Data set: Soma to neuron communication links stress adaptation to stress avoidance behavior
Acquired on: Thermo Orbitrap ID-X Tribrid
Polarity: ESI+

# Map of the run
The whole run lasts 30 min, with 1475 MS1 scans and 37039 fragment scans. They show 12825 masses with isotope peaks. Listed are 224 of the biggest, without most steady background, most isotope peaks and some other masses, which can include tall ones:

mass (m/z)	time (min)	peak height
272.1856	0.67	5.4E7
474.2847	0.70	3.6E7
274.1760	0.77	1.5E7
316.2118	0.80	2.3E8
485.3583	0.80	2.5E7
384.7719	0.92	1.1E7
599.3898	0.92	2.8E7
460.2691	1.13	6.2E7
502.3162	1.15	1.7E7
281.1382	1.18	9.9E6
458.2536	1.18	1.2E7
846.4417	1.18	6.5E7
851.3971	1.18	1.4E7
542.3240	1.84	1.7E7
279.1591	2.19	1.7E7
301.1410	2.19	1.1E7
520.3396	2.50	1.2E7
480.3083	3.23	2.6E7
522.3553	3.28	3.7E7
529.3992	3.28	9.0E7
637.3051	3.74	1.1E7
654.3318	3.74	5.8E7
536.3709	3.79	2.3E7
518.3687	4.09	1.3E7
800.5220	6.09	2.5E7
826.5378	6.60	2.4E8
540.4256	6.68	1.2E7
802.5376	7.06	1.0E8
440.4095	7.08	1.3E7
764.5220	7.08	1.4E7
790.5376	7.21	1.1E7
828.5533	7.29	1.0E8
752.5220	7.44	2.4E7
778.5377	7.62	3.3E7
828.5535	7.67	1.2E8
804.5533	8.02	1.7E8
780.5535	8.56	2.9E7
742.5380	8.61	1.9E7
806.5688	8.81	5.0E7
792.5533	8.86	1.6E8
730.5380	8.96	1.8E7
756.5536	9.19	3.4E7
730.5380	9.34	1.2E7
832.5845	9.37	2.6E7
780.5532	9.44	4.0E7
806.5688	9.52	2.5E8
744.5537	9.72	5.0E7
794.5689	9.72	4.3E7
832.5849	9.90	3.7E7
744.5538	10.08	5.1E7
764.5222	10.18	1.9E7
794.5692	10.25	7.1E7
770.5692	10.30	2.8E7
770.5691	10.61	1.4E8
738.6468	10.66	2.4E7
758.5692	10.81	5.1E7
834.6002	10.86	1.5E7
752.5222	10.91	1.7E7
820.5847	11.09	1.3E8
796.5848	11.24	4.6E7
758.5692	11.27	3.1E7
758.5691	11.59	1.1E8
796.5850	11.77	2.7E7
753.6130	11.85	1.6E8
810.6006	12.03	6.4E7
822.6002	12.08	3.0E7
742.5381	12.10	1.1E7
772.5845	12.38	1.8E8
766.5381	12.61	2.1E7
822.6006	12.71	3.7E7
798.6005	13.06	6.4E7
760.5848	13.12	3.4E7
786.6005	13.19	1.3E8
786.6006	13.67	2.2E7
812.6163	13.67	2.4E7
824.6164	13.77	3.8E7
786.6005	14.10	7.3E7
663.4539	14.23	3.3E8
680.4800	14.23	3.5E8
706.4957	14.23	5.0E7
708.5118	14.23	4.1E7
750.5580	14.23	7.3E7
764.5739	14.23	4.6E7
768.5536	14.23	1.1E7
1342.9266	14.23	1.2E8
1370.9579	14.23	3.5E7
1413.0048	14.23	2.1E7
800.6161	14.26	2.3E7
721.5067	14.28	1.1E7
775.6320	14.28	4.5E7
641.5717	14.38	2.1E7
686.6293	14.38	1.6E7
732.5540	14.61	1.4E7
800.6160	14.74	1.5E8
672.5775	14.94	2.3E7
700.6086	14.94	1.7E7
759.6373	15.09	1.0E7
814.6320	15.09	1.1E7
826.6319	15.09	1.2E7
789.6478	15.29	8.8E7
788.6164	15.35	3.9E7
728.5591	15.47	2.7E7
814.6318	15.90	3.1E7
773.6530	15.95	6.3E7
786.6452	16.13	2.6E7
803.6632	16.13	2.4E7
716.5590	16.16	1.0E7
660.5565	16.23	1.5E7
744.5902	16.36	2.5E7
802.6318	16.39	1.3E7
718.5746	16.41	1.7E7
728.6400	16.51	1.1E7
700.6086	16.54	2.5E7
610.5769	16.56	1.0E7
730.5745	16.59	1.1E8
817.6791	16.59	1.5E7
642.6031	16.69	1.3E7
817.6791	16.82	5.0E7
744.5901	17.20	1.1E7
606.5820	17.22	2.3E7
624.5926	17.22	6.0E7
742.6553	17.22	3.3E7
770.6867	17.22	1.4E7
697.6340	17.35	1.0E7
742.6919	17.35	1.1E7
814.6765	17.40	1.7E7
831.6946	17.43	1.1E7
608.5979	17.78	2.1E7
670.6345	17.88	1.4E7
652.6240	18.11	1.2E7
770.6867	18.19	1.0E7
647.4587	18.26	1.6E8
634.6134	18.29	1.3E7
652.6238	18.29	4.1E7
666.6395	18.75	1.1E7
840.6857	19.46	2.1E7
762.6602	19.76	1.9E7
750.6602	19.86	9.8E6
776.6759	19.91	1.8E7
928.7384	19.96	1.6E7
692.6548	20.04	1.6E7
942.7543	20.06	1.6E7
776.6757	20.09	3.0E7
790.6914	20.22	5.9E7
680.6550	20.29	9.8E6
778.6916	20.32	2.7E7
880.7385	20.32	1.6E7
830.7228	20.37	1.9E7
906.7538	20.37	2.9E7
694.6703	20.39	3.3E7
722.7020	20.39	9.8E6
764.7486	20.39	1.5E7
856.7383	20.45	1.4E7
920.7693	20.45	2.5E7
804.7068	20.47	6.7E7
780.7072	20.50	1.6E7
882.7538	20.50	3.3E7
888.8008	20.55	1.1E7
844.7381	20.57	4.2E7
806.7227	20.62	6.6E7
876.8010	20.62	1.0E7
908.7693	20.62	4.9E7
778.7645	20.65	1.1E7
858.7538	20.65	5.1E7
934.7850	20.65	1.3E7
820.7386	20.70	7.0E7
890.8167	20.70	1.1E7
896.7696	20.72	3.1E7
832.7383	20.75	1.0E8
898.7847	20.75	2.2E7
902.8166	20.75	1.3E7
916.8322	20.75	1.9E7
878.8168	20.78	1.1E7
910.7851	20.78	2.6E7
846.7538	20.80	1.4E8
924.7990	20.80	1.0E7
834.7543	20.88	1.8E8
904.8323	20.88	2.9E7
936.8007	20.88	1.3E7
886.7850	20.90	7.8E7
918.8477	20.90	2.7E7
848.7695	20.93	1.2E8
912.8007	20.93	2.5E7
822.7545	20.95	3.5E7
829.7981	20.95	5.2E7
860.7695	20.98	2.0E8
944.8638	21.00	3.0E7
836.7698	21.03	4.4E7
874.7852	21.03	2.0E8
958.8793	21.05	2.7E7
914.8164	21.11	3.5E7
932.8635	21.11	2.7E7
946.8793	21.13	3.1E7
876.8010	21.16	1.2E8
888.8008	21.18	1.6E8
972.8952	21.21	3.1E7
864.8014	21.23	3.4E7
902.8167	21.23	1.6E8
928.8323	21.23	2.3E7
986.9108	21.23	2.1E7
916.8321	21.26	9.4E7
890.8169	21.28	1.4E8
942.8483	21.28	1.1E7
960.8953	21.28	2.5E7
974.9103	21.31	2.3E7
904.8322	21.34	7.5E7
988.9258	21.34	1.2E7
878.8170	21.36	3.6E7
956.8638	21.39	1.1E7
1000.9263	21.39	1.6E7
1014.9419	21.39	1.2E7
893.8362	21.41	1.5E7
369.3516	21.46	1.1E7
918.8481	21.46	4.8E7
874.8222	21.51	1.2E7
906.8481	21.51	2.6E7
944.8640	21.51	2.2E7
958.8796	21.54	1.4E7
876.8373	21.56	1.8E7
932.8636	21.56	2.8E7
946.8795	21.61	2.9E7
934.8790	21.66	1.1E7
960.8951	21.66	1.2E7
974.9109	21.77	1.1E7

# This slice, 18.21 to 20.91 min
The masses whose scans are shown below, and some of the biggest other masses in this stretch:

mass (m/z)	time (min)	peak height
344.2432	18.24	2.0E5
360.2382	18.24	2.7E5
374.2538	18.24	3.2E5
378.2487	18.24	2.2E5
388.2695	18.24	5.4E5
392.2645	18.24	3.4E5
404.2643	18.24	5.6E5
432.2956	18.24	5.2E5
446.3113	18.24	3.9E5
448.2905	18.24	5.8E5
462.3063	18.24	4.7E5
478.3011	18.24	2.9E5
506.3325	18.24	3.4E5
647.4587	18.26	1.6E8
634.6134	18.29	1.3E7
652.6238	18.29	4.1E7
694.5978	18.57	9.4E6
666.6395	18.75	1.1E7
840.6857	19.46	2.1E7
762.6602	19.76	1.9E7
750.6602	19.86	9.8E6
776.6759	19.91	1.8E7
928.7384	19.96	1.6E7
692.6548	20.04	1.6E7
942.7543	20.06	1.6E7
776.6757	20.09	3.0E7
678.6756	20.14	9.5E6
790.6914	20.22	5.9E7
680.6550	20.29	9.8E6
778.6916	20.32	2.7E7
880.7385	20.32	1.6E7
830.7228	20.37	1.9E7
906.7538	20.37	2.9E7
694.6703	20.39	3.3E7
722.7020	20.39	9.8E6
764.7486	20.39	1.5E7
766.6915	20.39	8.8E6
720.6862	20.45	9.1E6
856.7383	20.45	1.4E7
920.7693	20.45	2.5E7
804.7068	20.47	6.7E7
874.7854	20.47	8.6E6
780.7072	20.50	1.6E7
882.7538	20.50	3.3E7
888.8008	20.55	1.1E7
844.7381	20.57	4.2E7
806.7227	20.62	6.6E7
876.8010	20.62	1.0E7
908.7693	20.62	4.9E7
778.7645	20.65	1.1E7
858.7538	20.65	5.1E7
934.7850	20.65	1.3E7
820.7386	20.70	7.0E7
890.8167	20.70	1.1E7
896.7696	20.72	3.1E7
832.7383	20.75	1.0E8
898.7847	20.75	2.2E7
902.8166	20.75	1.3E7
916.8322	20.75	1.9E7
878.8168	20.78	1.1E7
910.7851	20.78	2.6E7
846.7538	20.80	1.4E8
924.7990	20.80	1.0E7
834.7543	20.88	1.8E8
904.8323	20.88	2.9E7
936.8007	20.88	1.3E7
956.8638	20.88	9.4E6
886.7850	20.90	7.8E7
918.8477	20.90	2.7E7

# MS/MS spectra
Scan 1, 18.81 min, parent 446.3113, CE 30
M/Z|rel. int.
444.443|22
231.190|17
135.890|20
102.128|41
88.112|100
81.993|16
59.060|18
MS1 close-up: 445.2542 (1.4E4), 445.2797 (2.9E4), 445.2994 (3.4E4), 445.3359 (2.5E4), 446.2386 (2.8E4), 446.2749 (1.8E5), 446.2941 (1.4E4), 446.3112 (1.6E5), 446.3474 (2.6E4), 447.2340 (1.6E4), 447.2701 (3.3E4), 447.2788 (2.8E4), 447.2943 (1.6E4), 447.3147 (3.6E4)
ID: By mass alone: 102.128 C6H16N+, 88.112 C5H14N+, 59.060 C2H7N2+. The spectrum may be mixed.

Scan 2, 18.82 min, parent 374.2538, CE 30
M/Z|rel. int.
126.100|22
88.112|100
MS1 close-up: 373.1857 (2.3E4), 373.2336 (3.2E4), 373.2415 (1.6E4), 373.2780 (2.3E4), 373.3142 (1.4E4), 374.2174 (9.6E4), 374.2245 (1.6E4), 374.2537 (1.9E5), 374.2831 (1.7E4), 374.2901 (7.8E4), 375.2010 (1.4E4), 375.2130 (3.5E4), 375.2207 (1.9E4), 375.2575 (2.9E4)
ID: Best ion formula, uncertain: C19H36NO6+. This scan alone may not settle the call. The spectrum may be mixed.
Peak formulas, by exact mass:
  m/z 88.112 C5H14N+

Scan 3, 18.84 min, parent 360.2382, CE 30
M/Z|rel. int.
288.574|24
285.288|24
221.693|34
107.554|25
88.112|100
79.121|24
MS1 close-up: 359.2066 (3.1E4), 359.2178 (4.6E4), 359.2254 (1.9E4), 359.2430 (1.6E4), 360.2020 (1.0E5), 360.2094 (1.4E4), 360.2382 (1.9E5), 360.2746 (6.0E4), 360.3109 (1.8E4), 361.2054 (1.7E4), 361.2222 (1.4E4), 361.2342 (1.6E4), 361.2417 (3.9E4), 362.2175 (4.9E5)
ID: Best ion formula, uncertain: C18H34NO6+. This scan alone may not settle the call. Some main peaks are unassigned, so the spectrum may be mixed. The spectrum may be mixed.

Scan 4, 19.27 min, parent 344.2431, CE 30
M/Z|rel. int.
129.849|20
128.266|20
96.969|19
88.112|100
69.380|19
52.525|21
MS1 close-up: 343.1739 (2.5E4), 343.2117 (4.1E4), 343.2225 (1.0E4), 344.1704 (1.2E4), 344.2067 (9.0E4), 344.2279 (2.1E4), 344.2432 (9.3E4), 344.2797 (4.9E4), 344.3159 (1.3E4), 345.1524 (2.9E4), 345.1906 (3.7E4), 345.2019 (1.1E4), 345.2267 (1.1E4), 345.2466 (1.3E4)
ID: Best ion formula, uncertain: C18H34NO5+. The spectrum may be mixed.
Peak formulas, by exact mass:
  m/z 88.112 C5H14N+

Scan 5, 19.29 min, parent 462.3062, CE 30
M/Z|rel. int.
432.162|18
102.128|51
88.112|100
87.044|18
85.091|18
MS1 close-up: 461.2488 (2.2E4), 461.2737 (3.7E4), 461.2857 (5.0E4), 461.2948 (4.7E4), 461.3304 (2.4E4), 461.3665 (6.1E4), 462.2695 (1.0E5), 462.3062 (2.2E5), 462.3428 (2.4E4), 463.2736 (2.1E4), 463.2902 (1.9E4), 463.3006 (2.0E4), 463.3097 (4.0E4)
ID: Formula candidates: C23H44NO8+ 0.54. By mass alone: 102.128 C6H16N+, 88.112 C5H14N+.

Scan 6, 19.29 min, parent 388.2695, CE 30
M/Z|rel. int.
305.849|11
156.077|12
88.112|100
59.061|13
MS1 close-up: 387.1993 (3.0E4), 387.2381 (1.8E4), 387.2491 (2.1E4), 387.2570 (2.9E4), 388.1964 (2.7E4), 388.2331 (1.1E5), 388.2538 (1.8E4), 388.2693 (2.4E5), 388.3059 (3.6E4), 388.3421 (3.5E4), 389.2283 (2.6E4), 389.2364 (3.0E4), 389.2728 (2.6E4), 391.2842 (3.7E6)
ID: Best ion formula, uncertain: C20H38NO6+. This scan alone may not settle the call. The spectrum may be mixed.
Peak formulas, by exact mass:
  m/z 88.112 C5H14N+
Candidates for C20H34O6 [M+NH4]+, with the chance of each:
  0.10 TXB2, CCCCCC(O)C=CC1OC(O)CC(O)C1CC=CCCCC(=O)O
  0.90 something else

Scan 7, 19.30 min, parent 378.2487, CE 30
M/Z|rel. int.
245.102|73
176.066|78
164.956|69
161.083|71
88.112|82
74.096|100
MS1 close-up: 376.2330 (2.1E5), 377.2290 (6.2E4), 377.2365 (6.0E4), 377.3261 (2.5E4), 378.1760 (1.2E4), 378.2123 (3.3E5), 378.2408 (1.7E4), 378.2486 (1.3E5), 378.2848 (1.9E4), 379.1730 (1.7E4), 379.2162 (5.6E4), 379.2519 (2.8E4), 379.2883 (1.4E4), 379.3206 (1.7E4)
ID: Best ion formula, uncertain: C18H36NO7+. This scan alone may not settle the call. The spectrum may be mixed.
Peak formulas, by exact mass:
  m/z 161.083 C10H11NO+•
  m/z 88.112 C5H14N+
  m/z 74.096 C4H12N+

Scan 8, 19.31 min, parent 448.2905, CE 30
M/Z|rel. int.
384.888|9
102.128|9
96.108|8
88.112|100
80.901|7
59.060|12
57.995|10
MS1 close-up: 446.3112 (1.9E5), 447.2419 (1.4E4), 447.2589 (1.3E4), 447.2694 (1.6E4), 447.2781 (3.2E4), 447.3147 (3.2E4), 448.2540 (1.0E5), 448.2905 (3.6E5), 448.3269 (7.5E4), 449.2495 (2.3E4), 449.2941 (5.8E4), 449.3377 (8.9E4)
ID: By mass alone: 102.128 C6H16N+, 88.112 C5H14N+, 59.060 C2H7N2+.

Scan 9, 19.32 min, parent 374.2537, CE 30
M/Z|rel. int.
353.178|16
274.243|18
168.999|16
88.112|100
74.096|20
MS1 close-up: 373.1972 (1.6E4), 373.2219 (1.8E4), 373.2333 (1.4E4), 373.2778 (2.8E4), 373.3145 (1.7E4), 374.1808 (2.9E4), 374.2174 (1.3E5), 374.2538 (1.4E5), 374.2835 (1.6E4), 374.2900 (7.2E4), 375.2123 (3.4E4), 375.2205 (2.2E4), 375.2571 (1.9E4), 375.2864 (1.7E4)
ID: Best ion formula, uncertain: C19H36NO6+. This scan alone may not settle the call. The spectrum may be mixed.
Peak formulas, by exact mass:
  m/z 88.112 C5H14N+
  m/z 74.096 C4H12N+

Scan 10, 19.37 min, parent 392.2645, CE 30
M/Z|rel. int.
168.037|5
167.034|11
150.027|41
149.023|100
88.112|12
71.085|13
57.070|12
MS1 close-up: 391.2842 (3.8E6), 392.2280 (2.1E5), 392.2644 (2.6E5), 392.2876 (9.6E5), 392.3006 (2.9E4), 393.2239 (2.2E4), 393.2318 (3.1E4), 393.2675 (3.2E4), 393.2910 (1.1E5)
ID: Best ion formula, uncertain: C19H38NO7+. This ion alone may not settle the call. The spectrum may be mixed.
Peak formulas, by exact mass:
  m/z 167.034 C8H7O4+
  m/z 149.023 C8H5O3+
  m/z 88.112 C5H14N+
  m/z 71.085 C5H11+
  m/z 57.070 C4H9+

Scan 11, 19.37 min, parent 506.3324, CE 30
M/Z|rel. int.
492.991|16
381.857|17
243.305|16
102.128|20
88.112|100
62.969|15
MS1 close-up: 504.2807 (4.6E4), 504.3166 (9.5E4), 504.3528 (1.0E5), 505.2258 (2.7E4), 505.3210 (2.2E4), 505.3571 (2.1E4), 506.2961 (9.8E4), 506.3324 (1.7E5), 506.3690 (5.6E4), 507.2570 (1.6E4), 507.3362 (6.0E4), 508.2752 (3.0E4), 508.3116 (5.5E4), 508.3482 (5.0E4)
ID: Formula candidates: C25H48NO9+ 0.11. By mass alone: 88.112 C5H14N+.

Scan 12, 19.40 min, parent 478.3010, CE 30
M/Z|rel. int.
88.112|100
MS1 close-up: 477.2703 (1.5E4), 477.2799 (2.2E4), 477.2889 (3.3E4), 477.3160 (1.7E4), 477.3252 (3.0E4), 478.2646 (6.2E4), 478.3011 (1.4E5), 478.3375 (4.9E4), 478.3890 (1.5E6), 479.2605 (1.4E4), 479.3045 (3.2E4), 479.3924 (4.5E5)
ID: Formula candidates: C23H44NO9+ 0.88. By mass alone: 88.112 C5H14N+. The spectrum may be mixed.

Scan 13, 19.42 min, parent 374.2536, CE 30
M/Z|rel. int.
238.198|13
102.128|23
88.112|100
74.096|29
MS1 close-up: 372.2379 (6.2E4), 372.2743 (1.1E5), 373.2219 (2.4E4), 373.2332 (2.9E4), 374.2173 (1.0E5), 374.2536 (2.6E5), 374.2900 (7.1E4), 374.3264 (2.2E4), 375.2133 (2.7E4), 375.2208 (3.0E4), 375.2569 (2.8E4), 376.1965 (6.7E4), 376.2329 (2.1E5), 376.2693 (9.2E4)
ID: Best ion formula, uncertain: C19H36NO6+.
Peak formulas, by exact mass:
  m/z 102.128 C6H16N+
  m/z 88.112 C5H14N+
  m/z 74.096 C4H12N+

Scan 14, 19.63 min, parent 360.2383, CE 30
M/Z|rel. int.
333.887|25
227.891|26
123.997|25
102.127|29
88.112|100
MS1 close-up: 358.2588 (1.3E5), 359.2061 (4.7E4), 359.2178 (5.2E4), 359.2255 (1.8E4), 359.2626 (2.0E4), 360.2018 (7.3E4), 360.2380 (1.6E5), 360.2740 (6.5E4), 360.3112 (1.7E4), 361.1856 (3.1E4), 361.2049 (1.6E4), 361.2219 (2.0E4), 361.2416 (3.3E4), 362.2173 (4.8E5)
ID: Best ion formula, uncertain: C18H34NO6+. This scan alone may not settle the call.
Peak formulas, by exact mass:
  m/z 102.127 C6H16N+
  m/z 88.112 C5H14N+

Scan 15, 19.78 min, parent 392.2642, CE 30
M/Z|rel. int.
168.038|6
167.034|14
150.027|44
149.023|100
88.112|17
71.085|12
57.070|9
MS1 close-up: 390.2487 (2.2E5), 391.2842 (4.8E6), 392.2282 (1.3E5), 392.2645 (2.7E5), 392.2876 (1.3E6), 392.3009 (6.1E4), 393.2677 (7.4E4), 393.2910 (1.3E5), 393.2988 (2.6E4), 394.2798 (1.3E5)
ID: Best ion formula, uncertain: C19H38NO7+. This ion alone may not settle the call. The spectrum may be mixed.
Peak formulas, by exact mass:
  m/z 167.034 C8H7O4+
  m/z 149.023 C8H5O3+
  m/z 88.112 C5H14N+
  m/z 71.085 C5H11+
  m/z 57.070 C4H9+

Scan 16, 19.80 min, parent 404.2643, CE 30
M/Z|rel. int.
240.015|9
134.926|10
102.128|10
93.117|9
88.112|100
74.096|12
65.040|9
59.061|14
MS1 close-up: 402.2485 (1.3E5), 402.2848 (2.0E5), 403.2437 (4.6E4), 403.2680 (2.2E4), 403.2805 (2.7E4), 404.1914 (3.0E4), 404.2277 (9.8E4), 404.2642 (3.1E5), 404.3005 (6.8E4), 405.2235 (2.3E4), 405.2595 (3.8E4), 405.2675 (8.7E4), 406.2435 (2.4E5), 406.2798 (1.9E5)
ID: Best ion formula, uncertain: C20H38NO7+. This scan alone may not settle the call.
Peak formulas, by exact mass:
  m/z 102.128 C6H16N+
  m/z 88.112 C5H14N+
  m/z 74.096 C4H12N+

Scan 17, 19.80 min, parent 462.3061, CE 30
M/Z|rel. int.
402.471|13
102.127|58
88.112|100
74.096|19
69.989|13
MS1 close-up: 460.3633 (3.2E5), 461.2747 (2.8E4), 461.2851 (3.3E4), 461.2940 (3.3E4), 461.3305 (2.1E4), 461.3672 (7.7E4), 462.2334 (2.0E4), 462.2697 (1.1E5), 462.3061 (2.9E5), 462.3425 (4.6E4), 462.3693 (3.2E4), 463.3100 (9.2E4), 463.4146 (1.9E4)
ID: By mass alone: 88.112 C5H14N+, 74.096 C4H12N+.

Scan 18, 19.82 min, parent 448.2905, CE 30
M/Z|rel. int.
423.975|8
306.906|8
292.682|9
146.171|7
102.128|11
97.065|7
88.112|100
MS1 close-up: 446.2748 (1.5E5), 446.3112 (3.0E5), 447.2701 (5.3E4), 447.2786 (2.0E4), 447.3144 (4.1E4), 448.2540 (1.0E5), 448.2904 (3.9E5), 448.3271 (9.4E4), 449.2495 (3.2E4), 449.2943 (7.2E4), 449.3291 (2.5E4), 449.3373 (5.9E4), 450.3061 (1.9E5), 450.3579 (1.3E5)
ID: Formula candidates: C22H42NO8+ 0.70. By mass alone: 102.128 C6H16N+, 97.065 C6H9O+, 88.112 C5H14N+.

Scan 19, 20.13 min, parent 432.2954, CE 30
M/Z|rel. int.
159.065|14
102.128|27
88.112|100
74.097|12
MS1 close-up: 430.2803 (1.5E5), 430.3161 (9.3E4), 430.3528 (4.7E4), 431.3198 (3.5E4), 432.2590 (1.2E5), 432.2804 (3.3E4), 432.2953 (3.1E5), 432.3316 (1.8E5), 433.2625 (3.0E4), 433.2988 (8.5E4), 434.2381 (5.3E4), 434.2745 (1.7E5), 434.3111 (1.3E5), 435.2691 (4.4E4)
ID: Best ion formula, uncertain: C22H42NO7+. The spectrum may be mixed.
Peak formulas, by exact mass:
  m/z 159.065 C7H11O4+
  m/z 102.128 C6H16N+
  m/z 88.112 C5H14N+
  m/z 74.097 C4H12N+
Candidates for C22H38O7 [M+NH4]+, with the chance of each:
  0.14 Ascorbyl palmitate, CCCCCCCCCCCCCCCC(=O)OCC(O)C1OC(=O)C(O)=C1O
  0.86 something else

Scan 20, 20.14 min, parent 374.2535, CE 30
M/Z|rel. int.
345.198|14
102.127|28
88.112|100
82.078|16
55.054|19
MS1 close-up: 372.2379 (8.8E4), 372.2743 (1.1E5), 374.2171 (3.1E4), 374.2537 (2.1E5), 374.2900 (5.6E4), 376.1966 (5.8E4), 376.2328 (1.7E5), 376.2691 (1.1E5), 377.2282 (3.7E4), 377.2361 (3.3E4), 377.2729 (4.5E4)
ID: Formula candidates: C19H36NO6+ 0.79. Under C19H36NO6+: assigned ions: 102.127 C6H16N+, 88.112 C5H14N+, 55.054 C4H7+.

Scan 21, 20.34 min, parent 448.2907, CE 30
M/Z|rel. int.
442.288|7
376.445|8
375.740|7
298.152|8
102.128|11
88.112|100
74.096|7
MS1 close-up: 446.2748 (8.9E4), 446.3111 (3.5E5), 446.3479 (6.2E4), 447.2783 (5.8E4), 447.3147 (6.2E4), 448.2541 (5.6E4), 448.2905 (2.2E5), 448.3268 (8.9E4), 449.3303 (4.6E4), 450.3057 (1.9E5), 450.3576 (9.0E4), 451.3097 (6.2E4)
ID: Formula candidates: C22H42NO8+ 0.54. By mass alone: 102.128 C6H16N+, 88.112 C5H14N+, 74.096 C4H12N+.

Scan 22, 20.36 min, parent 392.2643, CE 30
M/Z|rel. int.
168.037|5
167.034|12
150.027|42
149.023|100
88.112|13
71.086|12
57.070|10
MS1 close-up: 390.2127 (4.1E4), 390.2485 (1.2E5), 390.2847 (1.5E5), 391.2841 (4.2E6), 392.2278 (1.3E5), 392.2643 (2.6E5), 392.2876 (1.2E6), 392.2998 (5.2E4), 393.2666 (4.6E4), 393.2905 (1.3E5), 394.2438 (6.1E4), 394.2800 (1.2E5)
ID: Best ion formula, uncertain: C19H38NO7+. This ion alone may not settle the call. The spectrum may be mixed.
Peak formulas, by exact mass:
  m/z 167.034 C8H7O4+
  m/z 149.023 C8H5O3+
  m/z 88.112 C5H14N+
  m/z 71.086 C5H11+
  m/z 57.070 C4H9+

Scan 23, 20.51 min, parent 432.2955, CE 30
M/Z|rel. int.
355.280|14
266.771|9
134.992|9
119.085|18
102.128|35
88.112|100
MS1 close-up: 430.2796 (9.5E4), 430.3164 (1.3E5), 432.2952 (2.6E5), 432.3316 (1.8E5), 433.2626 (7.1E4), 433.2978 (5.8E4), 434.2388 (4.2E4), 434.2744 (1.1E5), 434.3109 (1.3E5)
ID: Best ion formula, uncertain: C22H42NO7+.
Peak formulas, by exact mass:
  m/z 134.992 C3H3O6+
  m/z 119.085 C9H11+
  m/z 102.128 C6H16N+
  m/z 88.112 C5H14N+

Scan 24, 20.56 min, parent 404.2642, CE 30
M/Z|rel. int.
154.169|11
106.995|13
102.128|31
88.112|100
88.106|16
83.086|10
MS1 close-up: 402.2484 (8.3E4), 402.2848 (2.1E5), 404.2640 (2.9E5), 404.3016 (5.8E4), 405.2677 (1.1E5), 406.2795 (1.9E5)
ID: Best ion formula, uncertain: C20H38NO7+. This scan alone may not settle the call.
Peak formulas, by exact mass:
  m/z 102.128 C6H16N+
  m/z 88.112 C5H14N+

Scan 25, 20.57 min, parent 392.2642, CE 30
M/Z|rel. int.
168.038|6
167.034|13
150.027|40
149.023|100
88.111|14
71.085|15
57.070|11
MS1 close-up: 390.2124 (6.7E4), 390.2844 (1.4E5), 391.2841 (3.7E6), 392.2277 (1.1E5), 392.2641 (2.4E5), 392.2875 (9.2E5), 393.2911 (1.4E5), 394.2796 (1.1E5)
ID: Best ion formula, uncertain: C19H38NO7+. This ion alone may not settle the call. The spectrum may be mixed.
Peak formulas, by exact mass:
  m/z 167.034 C8H7O4+
  m/z 149.023 C8H5O3+
  m/z 88.111 C5H14N+
  m/z 71.085 C5H11+
  m/z 57.070 C4H9+

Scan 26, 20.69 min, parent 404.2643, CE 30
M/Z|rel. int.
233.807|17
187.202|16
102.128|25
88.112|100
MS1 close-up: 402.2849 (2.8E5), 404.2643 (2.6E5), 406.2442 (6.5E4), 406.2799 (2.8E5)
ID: Best ion formula, uncertain: C20H38NO7+. This scan alone may not settle the call.
Peak formulas, by exact mass:
  m/z 102.128 C6H16N+
  m/z 88.112 C5H14N+

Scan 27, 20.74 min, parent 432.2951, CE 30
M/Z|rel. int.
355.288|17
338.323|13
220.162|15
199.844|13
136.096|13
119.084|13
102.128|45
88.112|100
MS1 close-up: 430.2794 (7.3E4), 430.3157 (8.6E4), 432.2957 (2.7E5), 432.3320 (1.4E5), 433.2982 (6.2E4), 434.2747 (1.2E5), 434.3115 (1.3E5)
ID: Best ion formula, uncertain: C22H42NO7+.
Peak formulas, by exact mass:
  m/z 136.096 C5H14NO3+
  m/z 102.128 C6H16N+
  m/z 88.112 C5H14N+

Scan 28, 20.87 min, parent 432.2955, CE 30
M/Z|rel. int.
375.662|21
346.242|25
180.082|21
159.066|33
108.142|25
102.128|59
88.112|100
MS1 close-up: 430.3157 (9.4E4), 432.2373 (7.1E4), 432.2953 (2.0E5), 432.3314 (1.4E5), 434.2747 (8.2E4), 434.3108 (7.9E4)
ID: Best ion formula, uncertain: C22H42NO7+. The spectrum may be mixed.
Peak formulas, by exact mass:
  m/z 159.066 C7H11O4+
  m/z 102.128 C6H16N+
  m/z 88.112 C5H14N+
Candidates for C22H38O7 [M+NH4]+, with the chance of each:
  0.14 Ascorbyl palmitate, CCCCCCCCCCCCCCCC(=O)OCC(O)C1OC(=O)C(O)=C1O
  0.86 something else

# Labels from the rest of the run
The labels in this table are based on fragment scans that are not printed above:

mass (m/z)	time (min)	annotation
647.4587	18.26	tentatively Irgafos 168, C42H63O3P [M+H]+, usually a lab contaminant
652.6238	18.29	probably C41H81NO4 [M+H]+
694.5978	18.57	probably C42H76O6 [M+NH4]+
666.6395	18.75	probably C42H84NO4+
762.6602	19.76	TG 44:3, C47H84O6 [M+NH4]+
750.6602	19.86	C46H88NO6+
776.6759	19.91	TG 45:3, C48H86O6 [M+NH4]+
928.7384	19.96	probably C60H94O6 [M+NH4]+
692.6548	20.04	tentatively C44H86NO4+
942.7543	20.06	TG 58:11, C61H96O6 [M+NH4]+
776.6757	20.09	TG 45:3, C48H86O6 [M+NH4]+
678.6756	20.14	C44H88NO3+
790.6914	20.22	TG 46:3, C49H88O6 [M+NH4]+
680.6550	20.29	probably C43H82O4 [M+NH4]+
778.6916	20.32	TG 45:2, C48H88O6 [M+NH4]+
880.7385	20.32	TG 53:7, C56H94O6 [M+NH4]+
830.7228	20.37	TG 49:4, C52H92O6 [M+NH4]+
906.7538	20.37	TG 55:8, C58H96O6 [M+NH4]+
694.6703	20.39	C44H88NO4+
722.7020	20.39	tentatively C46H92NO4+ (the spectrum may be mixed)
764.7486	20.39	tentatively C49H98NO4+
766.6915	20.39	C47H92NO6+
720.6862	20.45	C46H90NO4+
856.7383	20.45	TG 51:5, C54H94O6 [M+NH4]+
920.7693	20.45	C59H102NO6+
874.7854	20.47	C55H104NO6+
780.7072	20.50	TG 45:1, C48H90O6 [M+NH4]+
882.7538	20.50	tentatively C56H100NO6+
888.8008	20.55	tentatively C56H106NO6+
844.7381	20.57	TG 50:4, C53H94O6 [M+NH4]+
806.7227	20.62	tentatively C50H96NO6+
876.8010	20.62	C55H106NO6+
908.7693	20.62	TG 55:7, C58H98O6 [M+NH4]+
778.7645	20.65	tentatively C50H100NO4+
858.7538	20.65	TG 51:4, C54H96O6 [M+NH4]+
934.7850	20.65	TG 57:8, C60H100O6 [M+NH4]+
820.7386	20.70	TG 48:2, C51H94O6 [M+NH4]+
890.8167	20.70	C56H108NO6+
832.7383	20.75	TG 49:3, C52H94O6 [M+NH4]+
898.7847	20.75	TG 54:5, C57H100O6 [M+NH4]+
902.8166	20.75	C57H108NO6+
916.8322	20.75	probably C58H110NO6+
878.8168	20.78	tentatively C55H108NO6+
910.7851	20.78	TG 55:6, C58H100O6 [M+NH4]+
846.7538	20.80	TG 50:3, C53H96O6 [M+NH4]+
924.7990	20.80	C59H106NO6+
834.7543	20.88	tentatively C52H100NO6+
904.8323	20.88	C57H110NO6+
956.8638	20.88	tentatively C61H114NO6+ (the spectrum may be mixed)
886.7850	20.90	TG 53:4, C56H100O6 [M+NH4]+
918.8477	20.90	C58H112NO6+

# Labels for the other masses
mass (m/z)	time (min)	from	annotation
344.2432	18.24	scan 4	tentatively C18H34NO5+ (the spectrum may be mixed)
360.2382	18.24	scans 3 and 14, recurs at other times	tentatively C18H34NO6+ (the spectrum may be mixed) (perhaps background, or a peak's tail)
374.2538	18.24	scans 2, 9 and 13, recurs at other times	tentatively C19H36NO6+ (the spectrum may be mixed) (perhaps background, or a peak's tail)
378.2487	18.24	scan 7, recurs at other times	tentatively C18H36NO7+ (the spectrum may be mixed) (perhaps background, or a peak's tail)
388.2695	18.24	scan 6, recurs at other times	tentatively C20H38NO6+ (the spectrum may be mixed) (perhaps background, or a peak's tail)
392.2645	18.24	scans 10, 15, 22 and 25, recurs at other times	tentatively C19H38NO7+ (the spectrum may be mixed) (perhaps background, or a peak's tail)
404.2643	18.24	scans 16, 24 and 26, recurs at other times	tentatively C20H38NO7+ (perhaps background, or a peak's tail)
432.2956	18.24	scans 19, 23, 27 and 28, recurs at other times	tentatively C22H42NO7+ (the spectrum may be mixed) (perhaps background, or a peak's tail)
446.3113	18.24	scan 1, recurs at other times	no label (perhaps background, or a peak's tail)
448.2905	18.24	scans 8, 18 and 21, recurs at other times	no label (perhaps background, or a peak's tail)
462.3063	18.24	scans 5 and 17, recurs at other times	no label (perhaps background, or a peak's tail)
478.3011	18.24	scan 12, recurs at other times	no label (perhaps background, or a peak's tail)
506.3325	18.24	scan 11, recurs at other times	no label (perhaps background, or a peak's tail)
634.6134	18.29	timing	probably [M+H-H2O]+ of the molecule that gives 652.6238 (C41H81NO4)
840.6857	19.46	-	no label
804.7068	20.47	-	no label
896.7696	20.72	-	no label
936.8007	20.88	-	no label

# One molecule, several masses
- At 18.29 min, 2 masses probably come from one molecule, C41H81NO4: 652.6238 [M+H]+ and 634.6134 [M+H-H2O]+.